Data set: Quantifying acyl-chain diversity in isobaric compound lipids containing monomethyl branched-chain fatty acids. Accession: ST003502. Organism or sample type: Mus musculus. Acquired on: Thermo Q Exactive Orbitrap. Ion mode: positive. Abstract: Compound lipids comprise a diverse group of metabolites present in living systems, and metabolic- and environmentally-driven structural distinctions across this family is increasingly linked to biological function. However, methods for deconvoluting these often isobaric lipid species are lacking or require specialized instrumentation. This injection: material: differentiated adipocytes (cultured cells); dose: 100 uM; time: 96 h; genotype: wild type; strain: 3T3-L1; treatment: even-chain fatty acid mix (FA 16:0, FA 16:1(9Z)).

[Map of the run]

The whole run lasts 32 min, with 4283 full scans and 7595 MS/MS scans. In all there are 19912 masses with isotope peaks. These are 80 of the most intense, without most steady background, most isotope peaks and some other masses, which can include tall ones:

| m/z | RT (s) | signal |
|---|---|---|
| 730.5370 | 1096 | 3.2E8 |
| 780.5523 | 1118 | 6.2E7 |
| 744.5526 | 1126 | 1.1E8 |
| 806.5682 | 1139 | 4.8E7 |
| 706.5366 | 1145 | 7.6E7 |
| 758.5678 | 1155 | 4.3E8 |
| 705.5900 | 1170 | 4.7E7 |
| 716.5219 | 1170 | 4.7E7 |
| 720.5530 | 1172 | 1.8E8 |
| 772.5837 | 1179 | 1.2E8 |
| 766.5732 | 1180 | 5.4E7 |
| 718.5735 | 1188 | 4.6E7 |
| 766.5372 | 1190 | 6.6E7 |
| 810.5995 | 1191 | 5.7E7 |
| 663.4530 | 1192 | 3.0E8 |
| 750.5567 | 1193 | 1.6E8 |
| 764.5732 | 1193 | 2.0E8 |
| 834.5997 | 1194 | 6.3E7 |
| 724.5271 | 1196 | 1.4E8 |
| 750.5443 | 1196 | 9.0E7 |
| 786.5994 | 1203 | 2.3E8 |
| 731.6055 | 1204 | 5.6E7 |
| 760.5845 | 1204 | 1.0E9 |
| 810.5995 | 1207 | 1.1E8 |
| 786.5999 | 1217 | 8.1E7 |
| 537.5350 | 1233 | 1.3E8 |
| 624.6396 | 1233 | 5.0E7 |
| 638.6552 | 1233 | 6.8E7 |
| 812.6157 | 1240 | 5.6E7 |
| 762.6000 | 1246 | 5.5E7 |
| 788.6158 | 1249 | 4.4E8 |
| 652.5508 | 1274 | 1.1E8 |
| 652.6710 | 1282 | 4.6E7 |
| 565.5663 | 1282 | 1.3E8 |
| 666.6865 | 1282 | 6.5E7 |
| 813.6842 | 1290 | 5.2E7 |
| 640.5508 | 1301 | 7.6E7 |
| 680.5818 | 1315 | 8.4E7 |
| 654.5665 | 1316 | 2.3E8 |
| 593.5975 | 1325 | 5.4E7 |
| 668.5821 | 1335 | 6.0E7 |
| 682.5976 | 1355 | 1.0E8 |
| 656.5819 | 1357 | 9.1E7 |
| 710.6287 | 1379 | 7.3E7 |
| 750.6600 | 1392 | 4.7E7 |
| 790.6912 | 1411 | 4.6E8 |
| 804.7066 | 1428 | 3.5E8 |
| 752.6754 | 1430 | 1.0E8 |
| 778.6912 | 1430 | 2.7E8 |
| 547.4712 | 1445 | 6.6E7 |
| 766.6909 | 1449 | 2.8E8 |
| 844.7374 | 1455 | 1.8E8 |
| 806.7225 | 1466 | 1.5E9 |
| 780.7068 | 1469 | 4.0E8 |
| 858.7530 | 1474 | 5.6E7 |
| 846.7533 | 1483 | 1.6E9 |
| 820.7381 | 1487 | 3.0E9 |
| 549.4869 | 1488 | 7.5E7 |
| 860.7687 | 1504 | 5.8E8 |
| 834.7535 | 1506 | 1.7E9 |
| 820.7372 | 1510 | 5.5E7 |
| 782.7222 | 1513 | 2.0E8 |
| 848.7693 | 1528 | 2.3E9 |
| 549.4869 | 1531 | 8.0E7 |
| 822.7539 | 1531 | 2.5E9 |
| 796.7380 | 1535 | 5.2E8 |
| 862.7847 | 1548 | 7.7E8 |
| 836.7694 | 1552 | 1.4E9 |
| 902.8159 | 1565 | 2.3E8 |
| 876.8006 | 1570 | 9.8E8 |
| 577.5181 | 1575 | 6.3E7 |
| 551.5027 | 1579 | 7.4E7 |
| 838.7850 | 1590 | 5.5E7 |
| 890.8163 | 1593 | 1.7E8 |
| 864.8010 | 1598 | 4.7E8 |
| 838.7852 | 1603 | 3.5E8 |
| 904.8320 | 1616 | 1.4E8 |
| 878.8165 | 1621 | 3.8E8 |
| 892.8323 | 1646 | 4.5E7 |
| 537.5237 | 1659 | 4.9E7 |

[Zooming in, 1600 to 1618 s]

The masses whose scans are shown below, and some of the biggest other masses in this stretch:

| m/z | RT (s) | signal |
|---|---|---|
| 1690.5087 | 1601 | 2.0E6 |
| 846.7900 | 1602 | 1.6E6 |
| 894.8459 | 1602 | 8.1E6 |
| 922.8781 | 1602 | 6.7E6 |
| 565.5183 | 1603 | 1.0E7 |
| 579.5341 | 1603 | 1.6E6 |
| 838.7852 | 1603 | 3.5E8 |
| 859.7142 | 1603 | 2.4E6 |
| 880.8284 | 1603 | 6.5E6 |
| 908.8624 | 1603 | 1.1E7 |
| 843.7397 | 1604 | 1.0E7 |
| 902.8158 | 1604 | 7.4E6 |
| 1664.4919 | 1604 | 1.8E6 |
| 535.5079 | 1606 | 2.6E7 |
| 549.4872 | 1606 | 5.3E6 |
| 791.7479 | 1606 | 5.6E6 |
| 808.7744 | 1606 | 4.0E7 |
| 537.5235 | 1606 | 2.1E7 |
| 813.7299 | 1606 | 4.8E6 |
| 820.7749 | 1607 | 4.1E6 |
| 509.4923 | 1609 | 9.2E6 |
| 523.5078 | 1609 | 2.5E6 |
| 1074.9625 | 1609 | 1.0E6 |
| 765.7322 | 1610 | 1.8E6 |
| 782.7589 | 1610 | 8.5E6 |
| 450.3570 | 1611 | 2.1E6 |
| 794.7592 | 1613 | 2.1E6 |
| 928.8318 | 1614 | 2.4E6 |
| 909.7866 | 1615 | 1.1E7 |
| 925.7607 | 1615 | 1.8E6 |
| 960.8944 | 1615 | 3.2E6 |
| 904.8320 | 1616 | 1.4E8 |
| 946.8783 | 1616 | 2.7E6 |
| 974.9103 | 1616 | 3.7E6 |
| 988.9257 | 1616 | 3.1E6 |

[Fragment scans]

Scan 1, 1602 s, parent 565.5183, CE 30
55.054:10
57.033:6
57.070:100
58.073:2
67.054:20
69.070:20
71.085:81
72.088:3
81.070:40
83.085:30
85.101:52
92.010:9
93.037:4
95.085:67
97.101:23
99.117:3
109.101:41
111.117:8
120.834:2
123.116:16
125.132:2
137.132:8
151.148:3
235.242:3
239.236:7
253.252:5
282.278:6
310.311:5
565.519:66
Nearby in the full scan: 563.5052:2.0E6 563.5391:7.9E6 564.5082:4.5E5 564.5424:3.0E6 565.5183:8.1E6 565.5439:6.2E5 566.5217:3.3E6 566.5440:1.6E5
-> The ion is C36H69O4+. Estimated probability 0.93.
Peaks: 55.054 = C4H7+; 57.033 = C3H5O+; 57.070 = C4H9+; 67.054 = C5H7+; 69.070 = C5H9+; 71.085 = C5H11+; 81.070 = C6H9+; 83.085 = C6H11+; 85.101 = C6H13+; 95.085 = C7H11+; 97.101 = C7H13+; 109.101 = C8H13+; 111.117 = C8H15+; 123.116 = C9H15+; 137.132 = C10H17+; 239.236 = C16H31O+; 253.252 = C17H33O+; 565.519 = precursor

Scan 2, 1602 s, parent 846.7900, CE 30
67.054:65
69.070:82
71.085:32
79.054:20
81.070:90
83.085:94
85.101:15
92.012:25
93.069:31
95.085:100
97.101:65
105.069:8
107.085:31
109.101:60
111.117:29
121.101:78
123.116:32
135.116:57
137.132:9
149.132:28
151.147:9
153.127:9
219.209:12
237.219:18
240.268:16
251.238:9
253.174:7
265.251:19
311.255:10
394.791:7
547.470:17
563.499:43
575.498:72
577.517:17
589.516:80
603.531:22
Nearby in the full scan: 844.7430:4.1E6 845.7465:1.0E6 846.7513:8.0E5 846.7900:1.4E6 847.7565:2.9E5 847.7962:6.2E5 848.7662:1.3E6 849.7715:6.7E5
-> The ion is C54H104NO5+. This ion alone may not settle the call. Estimated probability 0.96.
Peaks: 67.054 = C5H7+; 69.070 = C5H9+; 71.085 = C5H11+; 79.054 = C6H7+; 81.070 = C6H9+; 83.085 = C6H11+; 85.101 = C6H13+; 93.069 = C7H9+; 95.085 = C7H11+; 97.101 = C7H13+; 105.069 = C8H9+; 107.085 = C8H11+; 109.101 = C8H13+; 111.117 = C8H15+; 121.101 = C9H13+; 123.116 = C9H15+; 135.116 = C10H15+; 137.132 = C10H17+; 149.132 = C11H17+; 153.127 = C10H17O+; 240.268 = C16H34N+; 265.251 = C18H33O+; 547.470 = C35H63O4+; 577.517 = C37H69O4+; 589.516 = C38H69O4+; 603.531 = C39H71O4+

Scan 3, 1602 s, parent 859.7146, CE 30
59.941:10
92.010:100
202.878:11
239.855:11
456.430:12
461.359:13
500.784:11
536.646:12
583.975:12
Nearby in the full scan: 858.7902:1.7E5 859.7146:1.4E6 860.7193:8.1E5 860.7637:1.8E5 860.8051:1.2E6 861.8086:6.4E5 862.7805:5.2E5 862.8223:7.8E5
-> Ion formula probably C52H100KO6+.
Peaks: 456.430 = C32H56O+•

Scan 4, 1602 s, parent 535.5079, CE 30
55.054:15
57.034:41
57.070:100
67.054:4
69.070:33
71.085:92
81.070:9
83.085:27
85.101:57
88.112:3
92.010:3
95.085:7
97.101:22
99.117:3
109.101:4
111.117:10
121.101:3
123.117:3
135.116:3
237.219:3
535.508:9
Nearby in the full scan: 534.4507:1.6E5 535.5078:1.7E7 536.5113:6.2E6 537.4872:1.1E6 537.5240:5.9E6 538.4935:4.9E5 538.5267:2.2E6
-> Formula only (level 4): ion C35H67O3+; adduct uncertain.
Peaks: 55.054 = C4H7+; 57.034 = C3H5O+; 57.070 = C4H9+; 67.054 = C5H7+; 69.070 = C5H9+; 71.085 = C5H11+; 81.070 = C6H9+; 83.085 = C6H11+; 85.101 = C6H13+; 95.085 = C7H11+; 97.101 = C7H13+; 111.117 = C8H15+; 535.508 = precursor

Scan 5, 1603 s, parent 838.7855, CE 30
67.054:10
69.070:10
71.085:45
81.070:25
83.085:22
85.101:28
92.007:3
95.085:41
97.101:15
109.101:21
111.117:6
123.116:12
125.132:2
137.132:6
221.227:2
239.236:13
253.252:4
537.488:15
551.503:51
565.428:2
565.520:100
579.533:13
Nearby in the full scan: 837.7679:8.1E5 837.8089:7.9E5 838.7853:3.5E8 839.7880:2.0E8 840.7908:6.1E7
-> Elutes with scan 3, and together they fit one molecule, C52H100O6, as [M+K]+ there and [M+NH4]+ here. Lipid: TG 49:0 (C52H100O6, [M+NH4]+).
Peaks: 67.054 = C5H7+; 69.070 = C5H9+; 71.085 = C5H11+; 81.070 = C6H9+; 83.085 = C6H11+; 85.101 = C6H13+; 95.085 = C7H11+; 97.101 = C7H13+; 109.101 = C8H13+; 111.117 = C8H15+; 123.116 = C9H15+; 137.132 = C10H17+; 239.236 = C16H31O+; 253.252 = C17H33O+; 537.488 = C34H65O4+; 551.503 = C35H67O4+; 579.533 = C37H71O4+

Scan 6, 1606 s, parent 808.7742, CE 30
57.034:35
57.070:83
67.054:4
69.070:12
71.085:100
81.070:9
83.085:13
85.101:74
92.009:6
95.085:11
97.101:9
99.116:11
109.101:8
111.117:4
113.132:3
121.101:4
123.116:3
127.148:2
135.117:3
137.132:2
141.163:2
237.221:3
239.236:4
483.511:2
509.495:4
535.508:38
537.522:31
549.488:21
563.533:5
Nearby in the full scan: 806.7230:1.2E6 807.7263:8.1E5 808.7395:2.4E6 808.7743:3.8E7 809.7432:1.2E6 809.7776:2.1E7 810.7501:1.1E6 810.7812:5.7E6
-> Ion C51H102NO5+, likely [M+NH4]+ of C51H98O5; structure open. Estimated probability 0.98. Class: Glycerolipids.
Peaks: 57.034 = C3H5O+; 57.070 = C4H9+; 67.054 = C5H7+; 69.070 = C5H9+; 71.085 = C5H11+; 81.070 = C6H9+; 83.085 = C6H11+; 85.101 = C6H13+; 95.085 = C7H11+; 97.101 = C7H13+; 99.116 = C7H15+; 109.101 = C8H13+; 111.117 = C8H15+; 535.508 = C35H67O3+; 537.522 = C35H69O3+

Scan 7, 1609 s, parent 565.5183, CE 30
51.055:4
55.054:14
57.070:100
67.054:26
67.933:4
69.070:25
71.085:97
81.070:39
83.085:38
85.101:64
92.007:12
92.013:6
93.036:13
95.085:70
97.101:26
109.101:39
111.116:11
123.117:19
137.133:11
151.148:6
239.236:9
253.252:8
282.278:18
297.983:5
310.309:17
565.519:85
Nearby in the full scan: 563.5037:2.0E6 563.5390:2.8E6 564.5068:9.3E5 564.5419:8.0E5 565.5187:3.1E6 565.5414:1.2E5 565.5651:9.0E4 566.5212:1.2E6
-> The ion is C36H69O4+. Estimated probability 0.93.
Peaks: 55.054 = C4H7+; 57.070 = C4H9+; 67.054 = C5H7+; 69.070 = C5H9+; 71.085 = C5H11+; 81.070 = C6H9+; 83.085 = C6H11+; 85.101 = C6H13+; 95.085 = C7H11+; 97.101 = C7H13+; 109.101 = C8H13+; 111.116 = C8H15+; 123.117 = C9H15+; 137.133 = C10H17+; 151.148 = C11H19+; 239.236 = C16H31O+; 253.252 = C17H33O+; 565.519 = precursor

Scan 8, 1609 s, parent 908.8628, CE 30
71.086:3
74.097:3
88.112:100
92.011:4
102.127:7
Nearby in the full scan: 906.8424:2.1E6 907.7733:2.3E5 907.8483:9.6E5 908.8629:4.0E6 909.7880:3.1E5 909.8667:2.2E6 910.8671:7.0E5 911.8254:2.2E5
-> The ion is C57H114NO6+. Estimated probability 0.97.

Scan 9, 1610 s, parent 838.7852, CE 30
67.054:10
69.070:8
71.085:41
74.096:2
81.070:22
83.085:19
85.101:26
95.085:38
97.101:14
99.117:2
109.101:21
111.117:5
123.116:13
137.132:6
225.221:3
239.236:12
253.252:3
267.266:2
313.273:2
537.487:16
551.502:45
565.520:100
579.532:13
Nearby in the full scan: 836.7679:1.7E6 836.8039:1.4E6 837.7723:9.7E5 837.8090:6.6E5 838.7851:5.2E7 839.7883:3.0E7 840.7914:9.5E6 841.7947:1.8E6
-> Appears at about the same time as scan 3, and together they fit one molecule, C52H100O6, as [M+K]+ there and [M+NH4]+ here. Level 3: TG 49:0 | C52H100O6 | [M+NH4]+. Only the total of carbons and double bonds is known.
Peaks: 67.054 = C5H7+; 69.070 = C5H9+; 71.085 = C5H11+; 81.070 = C6H9+; 83.085 = C6H11+; 85.101 = C6H13+; 95.085 = C7H11+; 97.101 = C7H13+; 109.101 = C8H13+; 111.117 = C8H15+; 123.116 = C9H15+; 137.132 = C10H17+; 239.236 = C16H31O+; 537.487 = C34H65O4+; 551.502 = C35H67O4+; 579.532 = C37H71O4+

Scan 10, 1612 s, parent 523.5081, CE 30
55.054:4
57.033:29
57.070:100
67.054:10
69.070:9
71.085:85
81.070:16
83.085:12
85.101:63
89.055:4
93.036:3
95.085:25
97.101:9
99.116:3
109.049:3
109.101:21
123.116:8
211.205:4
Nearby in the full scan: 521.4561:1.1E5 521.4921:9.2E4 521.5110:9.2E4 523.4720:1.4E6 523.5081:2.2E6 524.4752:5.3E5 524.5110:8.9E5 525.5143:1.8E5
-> Ion formula probably C34H67O3+. Estimated probability 0.62.
Peaks: 57.033 = C3H5O+; 57.070 = C4H9+; 67.054 = C5H7+; 69.070 = C5H9+; 71.085 = C5H11+; 81.070 = C6H9+; 83.085 = C6H11+; 85.101 = C6H13+; 95.085 = C7H11+; 97.101 = C7H13+; 109.101 = C8H13+; 123.116 = C9H15+

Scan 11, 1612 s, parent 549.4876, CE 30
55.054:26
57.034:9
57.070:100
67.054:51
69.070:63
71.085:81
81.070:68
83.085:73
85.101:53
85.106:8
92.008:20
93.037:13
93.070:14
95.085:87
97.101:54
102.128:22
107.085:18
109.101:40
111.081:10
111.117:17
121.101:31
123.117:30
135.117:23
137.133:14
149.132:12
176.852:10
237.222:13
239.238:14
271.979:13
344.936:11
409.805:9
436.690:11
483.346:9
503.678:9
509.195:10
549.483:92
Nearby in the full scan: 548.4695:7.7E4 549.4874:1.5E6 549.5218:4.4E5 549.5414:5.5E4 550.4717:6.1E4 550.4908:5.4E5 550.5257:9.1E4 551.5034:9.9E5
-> Ion C35H65O4+, likely [M+H-H2O]+ of C35H66O5; structure open. Estimated probability 0.95.
Peaks: 55.054 = C4H7+; 57.034 = C3H5O+; 57.070 = C4H9+; 67.054 = C5H7+; 69.070 = C5H9+; 71.085 = C5H11+; 81.070 = C6H9+; 83.085 = C6H11+; 85.101 = C6H13+; 93.070 = C7H9+; 95.085 = C7H11+; 97.101 = C7H13+; 107.085 = C8H11+; 109.101 = C8H13+; 111.081 = C7H11O+; 111.117 = C8H15+; 121.101 = C9H13+; 123.117 = C9H15+; 135.117 = C10H15+; 137.133 = C10H17+; 149.132 = C11H17+; 549.483 = precursor

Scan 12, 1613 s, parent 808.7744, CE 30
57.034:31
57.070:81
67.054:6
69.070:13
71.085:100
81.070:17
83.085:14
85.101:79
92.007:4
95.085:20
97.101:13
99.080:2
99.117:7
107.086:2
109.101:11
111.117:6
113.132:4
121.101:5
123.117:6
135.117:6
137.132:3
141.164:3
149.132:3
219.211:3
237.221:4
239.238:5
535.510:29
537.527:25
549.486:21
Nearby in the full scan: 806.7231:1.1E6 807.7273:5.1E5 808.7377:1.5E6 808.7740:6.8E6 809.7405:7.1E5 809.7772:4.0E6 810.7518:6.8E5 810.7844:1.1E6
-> Ion C51H102NO5+, likely [M+NH4]+ of C51H98O5; structure open. Estimated probability 0.95. Class: Glycerolipids.
Peaks: 57.034 = C3H5O+; 57.070 = C4H9+; 67.054 = C5H7+; 69.070 = C5H9+; 71.085 = C5H11+; 81.070 = C6H9+; 83.085 = C6H11+; 85.101 = C6H13+; 95.085 = C7H11+; 97.101 = C7H13+; 99.117 = C7H15+; 109.101 = C8H13+; 111.117 = C8H15+; 113.132 = C8H17+; 121.101 = C9H13+; 123.117 = C9H15+; 135.117 = C10H15+

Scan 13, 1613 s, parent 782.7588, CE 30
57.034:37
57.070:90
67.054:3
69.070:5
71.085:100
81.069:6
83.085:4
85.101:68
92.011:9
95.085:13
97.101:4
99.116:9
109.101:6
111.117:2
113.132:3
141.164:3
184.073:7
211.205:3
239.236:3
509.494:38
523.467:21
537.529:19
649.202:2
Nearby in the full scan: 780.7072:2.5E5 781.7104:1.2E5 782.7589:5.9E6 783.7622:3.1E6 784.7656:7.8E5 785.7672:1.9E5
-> Ion C49H100NO5+, likely [M+NH4]+ of C49H96O5; structure open. Estimated probability 0.99. Class: Glycerolipids.
Peaks: 57.034 = C3H5O+; 57.070 = C4H9+; 69.070 = C5H9+; 71.085 = C5H11+; 81.069 = C6H9+; 83.085 = C6H11+; 85.101 = C6H13+; 95.085 = C7H11+; 97.101 = C7H13+; 99.116 = C7H15+; 109.101 = C8H13+

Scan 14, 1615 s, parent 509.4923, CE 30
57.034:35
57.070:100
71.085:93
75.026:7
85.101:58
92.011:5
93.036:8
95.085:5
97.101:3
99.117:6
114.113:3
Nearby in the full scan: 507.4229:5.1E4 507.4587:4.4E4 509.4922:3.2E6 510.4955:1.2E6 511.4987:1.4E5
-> Ion formula probably C33H65O3+. Estimated probability 0.80.
Peaks: 57.034 = C3H5O+; 57.070 = C4H9+; 71.085 = C5H11+; 85.101 = C6H13+; 95.085 = C7H11+; 99.117 = C7H15+

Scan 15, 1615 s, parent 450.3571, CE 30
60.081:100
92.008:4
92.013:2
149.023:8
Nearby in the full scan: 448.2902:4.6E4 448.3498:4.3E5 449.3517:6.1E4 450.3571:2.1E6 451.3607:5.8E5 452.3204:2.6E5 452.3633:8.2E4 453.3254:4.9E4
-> Ion formula probably C27H48NO4+. Estimated probability 0.56.
Peaks: 60.081 = C3H10N+; 149.023 = C8H5O3+

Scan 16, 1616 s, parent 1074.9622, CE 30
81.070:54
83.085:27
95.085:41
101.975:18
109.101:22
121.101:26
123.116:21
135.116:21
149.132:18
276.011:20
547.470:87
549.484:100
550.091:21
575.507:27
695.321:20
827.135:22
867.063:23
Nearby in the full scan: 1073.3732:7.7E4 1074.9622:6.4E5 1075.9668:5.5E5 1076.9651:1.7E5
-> Small ions: 149.132 C11H17+, 135.116 C10H15+, 123.116 C9H15+, 121.101 C9H13+, 109.101 C8H13+, 95.085 C7H11+, 83.085 C6H11+, 81.070 C6H9+.

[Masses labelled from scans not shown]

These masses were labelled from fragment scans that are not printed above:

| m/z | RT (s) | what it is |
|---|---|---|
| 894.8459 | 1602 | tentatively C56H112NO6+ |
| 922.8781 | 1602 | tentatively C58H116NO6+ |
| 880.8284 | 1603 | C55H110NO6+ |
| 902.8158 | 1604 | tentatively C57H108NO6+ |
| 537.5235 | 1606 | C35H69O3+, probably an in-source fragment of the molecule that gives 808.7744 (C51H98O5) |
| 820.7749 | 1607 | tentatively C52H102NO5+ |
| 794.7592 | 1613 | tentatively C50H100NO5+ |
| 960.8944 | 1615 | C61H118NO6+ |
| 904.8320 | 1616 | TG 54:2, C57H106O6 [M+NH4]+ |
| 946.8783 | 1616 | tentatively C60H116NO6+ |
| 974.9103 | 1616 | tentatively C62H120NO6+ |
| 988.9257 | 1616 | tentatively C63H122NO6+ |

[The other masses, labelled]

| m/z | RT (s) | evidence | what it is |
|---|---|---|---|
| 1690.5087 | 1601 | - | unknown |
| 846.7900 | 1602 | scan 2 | probably C54H104NO5+ |
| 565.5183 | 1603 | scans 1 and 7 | C36H69O4+ |
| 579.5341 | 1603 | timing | probably an in-source fragment of the molecule that gives 838.7852 (TG 49:0) |
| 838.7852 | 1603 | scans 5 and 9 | TG 49:0, C52H100O6 [M+NH4]+ |
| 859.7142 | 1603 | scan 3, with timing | probably [M+K]+ of the molecule that gives 838.7852 (TG 49:0) |
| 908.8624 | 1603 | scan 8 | C57H114NO6+ |
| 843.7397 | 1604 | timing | probably [M+Na]+ of the molecule that gives 838.7852 (TG 49:0) |
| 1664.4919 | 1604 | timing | probably [2M+Na]+ of the molecule that gives 838.7852 (TG 49:0) |
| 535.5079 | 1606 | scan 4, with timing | C35H67O3+, probably an in-source fragment of the molecule that gives 808.7744 (C51H98O5) |
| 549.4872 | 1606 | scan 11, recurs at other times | probably C35H66O5 [M+H-H2O]+ (perhaps background, or a peak's tail) |
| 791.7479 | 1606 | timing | probably [M+H]+ of the molecule that gives 808.7744 (C51H98O5) |
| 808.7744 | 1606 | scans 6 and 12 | probably C51H98O5 [M+NH4]+ |
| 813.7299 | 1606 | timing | probably [M+Na]+ of the molecule that gives 808.7744 (C51H98O5) |
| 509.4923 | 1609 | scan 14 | tentatively C33H65O3+ |
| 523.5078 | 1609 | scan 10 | tentatively C34H67O3+ |
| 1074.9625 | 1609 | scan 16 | unknown |
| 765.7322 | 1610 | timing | probably [M+H]+ of the molecule that gives 782.7589 (C49H96O5) |
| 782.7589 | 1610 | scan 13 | probably C49H96O5 [M+NH4]+ |
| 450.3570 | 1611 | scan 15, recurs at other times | tentatively C27H48NO4+ (perhaps background, or a peak's tail) |
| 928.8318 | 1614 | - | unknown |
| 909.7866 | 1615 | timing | probably [M+Na]+ of the molecule that gives 904.8320 (TG 54:2) |
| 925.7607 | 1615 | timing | probably [M+K]+ of the molecule that gives 904.8320 (TG 54:2) |

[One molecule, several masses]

- At 1603 s, 5 masses probably come from one molecule, TG 49:0 (C52H100O6): 838.7852 [M+NH4]+, 843.7397 [M+Na]+, 859.7142 [M+K]+, 1664.4919 [2M+Na]+ and 579.5341 fragment.
- At 1606 s, 5 masses probably come from one molecule, C51H98O5: 808.7744 [M+NH4]+, 791.7479 [M+H]+, 813.7299 [M+Na]+, 535.5079 fragment and 537.5235 fragment.
- At 1610 s, 2 masses probably come from one molecule, C49H96O5: 782.7589 [M+NH4]+ and 765.7322 [M+H]+.
- At 1616 s, 3 masses probably come from one molecule, TG 54:2 (C57H106O6): 904.8320 [M+NH4]+, 909.7866 [M+Na]+ and 925.7607 [M+K]+.